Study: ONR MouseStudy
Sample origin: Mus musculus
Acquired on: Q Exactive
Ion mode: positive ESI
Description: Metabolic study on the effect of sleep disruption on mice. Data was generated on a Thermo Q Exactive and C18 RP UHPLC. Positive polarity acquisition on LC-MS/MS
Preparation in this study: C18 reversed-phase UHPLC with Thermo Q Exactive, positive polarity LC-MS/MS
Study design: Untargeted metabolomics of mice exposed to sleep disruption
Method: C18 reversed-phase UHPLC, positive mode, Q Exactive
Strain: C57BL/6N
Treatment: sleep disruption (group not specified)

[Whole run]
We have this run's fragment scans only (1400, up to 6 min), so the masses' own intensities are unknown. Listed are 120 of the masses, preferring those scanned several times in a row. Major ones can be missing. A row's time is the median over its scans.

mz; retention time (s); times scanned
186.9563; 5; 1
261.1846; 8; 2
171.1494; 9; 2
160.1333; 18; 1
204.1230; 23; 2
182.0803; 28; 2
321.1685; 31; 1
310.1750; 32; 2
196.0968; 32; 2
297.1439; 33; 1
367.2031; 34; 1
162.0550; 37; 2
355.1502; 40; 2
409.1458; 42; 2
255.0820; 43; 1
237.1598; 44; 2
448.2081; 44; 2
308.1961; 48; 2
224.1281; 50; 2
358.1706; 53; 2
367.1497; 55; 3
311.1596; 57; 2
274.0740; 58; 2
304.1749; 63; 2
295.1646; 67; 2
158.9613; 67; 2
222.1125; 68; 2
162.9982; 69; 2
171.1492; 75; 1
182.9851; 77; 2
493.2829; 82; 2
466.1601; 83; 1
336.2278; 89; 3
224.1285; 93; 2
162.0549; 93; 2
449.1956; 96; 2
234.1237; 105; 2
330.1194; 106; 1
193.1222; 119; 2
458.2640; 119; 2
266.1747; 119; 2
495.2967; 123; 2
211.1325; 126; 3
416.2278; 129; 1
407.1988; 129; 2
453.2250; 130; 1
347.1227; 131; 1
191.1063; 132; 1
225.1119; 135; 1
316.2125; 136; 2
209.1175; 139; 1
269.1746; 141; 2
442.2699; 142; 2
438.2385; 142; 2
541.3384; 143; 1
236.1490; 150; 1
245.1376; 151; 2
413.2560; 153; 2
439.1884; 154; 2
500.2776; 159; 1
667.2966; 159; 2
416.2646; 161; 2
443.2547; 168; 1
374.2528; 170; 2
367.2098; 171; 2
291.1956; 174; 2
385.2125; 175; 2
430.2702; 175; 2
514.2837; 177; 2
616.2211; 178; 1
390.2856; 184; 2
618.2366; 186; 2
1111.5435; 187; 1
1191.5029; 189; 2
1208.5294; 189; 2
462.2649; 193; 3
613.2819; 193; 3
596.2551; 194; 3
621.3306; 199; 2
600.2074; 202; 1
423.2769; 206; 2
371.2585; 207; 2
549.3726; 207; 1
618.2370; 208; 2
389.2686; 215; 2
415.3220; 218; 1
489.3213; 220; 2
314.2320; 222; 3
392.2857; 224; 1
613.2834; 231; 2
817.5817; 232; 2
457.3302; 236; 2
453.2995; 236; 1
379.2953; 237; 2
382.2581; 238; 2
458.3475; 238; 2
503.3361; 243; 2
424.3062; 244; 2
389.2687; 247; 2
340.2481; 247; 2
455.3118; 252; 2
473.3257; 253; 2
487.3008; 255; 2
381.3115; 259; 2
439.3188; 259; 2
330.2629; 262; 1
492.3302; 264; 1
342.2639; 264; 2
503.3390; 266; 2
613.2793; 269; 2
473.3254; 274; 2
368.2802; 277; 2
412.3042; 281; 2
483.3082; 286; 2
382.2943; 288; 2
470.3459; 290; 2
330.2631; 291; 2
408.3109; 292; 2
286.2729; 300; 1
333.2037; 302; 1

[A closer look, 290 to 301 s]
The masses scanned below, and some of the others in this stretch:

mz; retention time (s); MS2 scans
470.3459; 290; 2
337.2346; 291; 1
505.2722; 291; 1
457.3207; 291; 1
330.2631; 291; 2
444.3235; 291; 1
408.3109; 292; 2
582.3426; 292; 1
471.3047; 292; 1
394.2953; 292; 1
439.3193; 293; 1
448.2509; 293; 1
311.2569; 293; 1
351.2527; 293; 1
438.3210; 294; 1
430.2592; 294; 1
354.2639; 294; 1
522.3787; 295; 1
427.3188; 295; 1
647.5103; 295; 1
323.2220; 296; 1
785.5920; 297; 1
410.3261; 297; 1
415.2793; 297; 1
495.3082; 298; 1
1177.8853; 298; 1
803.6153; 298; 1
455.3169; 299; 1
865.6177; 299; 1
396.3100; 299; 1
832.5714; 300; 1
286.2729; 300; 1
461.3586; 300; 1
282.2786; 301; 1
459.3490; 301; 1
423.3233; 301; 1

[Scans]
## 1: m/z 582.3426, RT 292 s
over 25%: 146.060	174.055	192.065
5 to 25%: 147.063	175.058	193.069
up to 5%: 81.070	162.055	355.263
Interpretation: Ion C34H48NO7+, likely [M+H]+ of C34H47NO7; structure open. Confidence 0.96. Class: Steroids and steroid derivatives.
Candidates for C34H47NO7 [M+H]+, with the chance of each:
  CC(CCC(=O)O)C1CCC2C3C(O)CC4CC(OC(=O)CC5C(=O)Nc6ccccc65)CCC4(C)C3CC(O)C12C (in silico), p=0.17
  other, p=0.83

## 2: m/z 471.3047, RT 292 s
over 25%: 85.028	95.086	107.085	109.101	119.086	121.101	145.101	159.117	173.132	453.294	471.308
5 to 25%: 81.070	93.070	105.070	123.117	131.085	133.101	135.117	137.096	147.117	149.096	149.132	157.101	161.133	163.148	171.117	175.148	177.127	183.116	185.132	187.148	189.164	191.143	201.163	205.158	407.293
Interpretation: Precursor loses H2O to 453.294. Ion C27H44NaO5+, likely [M+Na]+ of C27H44O5; structure open. This ion alone may not settle the call. Confidence 0.75.

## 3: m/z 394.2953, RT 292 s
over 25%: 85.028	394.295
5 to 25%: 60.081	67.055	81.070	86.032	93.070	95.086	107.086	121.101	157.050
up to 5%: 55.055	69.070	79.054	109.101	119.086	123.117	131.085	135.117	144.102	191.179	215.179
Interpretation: Composition C23H40NO4+; not identified further. Confidence 1.00. Class: Fatty Acyls.

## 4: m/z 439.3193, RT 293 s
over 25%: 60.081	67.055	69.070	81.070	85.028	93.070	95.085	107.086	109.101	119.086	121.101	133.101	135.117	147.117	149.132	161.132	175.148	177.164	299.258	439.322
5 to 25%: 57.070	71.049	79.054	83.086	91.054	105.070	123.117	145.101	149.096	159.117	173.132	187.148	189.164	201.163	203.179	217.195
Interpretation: Best ion formula, uncertain: C29H43O3+. Confidence 0.59.

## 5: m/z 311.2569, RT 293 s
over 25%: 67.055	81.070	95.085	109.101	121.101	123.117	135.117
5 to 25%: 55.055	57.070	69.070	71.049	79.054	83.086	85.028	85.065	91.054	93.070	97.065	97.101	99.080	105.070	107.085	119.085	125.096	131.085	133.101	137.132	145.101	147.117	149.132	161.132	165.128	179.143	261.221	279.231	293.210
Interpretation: Composition C19H35O3+; not identified further. Confidence 1.00. Class: Fatty Acyls.

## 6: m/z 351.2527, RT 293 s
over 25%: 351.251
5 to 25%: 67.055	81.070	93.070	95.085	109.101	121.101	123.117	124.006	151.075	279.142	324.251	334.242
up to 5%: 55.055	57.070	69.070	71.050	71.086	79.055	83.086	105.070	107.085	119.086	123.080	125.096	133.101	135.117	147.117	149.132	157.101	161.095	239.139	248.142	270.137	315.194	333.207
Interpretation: Ion C21H35O4+, likely [M+H]+ of C21H34O4; structure open. This scan alone may not settle the call. Confidence 0.77.

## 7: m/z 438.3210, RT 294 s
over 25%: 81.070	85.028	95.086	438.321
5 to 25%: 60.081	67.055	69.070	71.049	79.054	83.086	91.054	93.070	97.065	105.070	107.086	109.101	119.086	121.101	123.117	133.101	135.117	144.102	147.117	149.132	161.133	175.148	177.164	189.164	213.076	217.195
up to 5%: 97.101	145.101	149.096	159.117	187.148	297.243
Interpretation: [M+H]+ of CAR 18:3;O, C25H43NO5 (rule-based lipid annotation).

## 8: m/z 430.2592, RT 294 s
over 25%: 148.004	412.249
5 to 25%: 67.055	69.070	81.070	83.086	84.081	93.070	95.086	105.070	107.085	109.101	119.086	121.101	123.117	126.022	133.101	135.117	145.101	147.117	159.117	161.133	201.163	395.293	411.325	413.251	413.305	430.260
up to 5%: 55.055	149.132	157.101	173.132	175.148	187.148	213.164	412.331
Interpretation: Precursor loses H2O to 412.249. Fragments with one fitting formula: 159.117 C12H15+, 109.101 C8H13+, 95.086 C7H11+, 84.081 C5H10N+, 81.070 C6H9+. Ranked ion formulas (unconfirmed): C25H36NO5+, score 0.90; C18H41NO8P+, score 0.08.

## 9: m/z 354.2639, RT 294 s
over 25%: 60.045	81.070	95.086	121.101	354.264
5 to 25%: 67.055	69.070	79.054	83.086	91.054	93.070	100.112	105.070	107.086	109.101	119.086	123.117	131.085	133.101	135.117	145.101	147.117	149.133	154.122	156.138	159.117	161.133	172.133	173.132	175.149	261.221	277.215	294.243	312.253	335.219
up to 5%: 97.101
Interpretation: Composition C20H36NO4+; not identified further. Confidence 1.00.

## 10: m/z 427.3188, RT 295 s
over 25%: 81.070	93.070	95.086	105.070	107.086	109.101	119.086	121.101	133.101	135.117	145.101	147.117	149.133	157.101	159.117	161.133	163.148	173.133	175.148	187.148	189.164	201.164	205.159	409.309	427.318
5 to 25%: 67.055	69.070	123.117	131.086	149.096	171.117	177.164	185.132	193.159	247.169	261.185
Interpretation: Level 3: related to the [M+H-H2O]+ ion of 24-oxocholesterol (LMST01010133), CC(C)C(=O)CCC(C)C1CCC2C3CC=C4CC(O)CCC4(C)C3CCC12C, with +CO2 (+43.9898 Da). That gives C28H43O3+. Suggests a carboxyl group added. Treat the relationship as a lead only.

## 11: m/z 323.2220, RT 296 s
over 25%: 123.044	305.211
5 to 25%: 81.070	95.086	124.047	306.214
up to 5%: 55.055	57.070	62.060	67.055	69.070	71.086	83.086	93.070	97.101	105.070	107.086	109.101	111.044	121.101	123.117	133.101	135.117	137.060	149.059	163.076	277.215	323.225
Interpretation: Composition C19H31O4+; not identified further. Confidence 1.00.

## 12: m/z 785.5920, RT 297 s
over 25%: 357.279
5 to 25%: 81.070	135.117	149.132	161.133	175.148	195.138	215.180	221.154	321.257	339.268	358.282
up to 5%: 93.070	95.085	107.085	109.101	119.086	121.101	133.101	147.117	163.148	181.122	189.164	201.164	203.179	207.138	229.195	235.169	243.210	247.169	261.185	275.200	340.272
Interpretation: Composition C48H81O8+; not identified further. Confidence 1.00. Class: Steroids and steroid derivatives.

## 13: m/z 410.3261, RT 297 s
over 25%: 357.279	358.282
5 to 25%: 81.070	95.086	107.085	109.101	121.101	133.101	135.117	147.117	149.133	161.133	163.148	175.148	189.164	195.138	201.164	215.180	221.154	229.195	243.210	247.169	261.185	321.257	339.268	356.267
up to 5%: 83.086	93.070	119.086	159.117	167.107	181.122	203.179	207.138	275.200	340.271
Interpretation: Deoxycholic acid, C24H40O4, [M+NH4]+, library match (level 2). SMILES CC(CCC(=O)O)C1CCC2C3CCC4CC(O)CCC4(C)C3CC(O)C12C The spectrum does not separate it from ChenoDeoxyCholic acid (CC(CCC(=O)O)C1CCC2C3C(O)CC4CC(O)CCC4(C)C3CCC12C). (Lipids and lipid-like molecules > Steroids and steroid derivatives)

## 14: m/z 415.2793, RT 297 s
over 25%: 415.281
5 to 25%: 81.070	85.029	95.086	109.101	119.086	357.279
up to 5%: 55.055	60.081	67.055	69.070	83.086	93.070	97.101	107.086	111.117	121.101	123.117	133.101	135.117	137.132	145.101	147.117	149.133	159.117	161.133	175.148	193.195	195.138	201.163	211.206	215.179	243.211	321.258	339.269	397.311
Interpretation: Comes out with scan 13, and the two masses fit one molecule, C24H40O4, as [M+NH4]+ there and [M+Na]+ here. From this scan alone: [M+Na]+ of C24H40O4; probably ChenoDeoxyCholic acid, CC(CCC(=O)O)C1CCC2C3C(O)CC4CC(O)CCC4(C)C3CCC12C or a near isomer. Confidence 0.81. Class: Steroids and steroid derivatives.

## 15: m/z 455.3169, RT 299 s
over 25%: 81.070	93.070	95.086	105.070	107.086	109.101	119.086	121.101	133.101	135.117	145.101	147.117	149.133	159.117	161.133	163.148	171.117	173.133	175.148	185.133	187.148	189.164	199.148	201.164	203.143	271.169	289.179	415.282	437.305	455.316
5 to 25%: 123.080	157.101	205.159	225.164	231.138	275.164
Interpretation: Composition C29H43O4+; not identified further. Confidence 0.92.

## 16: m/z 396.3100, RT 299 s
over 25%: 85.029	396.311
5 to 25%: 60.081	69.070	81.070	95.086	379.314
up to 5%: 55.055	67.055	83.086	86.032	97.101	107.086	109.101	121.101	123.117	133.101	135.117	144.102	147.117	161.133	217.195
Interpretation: CAR 16:2, C23H41NO4, [M+H]+; acylcarnitine by its class-specific fragments.

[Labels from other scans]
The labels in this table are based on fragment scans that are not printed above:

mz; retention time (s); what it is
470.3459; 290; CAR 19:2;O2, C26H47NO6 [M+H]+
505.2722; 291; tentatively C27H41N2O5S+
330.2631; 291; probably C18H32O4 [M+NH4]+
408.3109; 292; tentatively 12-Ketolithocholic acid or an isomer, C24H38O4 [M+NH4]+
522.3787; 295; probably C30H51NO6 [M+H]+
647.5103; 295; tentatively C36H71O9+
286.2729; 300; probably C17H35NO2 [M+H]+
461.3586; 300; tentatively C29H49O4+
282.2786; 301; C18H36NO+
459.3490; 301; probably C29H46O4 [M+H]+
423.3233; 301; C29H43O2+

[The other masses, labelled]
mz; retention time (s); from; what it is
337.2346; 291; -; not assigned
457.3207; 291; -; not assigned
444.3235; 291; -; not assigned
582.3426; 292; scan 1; probably C34H47NO7 [M+H]+
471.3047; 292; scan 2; probably C27H44O5 [M+Na]+
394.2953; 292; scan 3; C23H40NO4+
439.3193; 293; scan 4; tentatively C29H43O3+
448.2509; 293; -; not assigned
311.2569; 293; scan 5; C19H35O3+
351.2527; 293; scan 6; probably C21H34O4 [M+H]+
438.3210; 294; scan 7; CAR 18:3;O, C25H43NO5 [M+H]+
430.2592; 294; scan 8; not assigned
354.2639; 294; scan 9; C20H36NO4+
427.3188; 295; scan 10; C28H43O3+
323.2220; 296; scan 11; C19H31O4+
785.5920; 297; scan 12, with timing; probably [2M+H]+ of the molecule that gives 410.3261 (putatively Deoxycholic acid or an isomer)
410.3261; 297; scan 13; putatively Deoxycholic acid or an isomer, C24H40O4 [M+NH4]+
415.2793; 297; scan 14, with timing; likely ChenoDeoxyCholic acid or an isomer, C24H40O4 [M+Na]+, though it may just be [M+Na]+ of the molecule that gives 410.3261 (putatively Deoxycholic acid or an isomer)
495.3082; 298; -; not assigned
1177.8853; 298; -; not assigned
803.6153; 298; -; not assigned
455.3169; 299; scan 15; C29H43O4+
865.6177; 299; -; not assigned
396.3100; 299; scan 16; CAR 16:2, C23H41NO4 [M+H]+
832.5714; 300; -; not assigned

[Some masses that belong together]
- At 297 s, 2 masses probably come from one molecule, putatively Deoxycholic acid or an isomer (C24H40O4): 410.3261 [M+NH4]+ and 785.5920 [2M+H]+.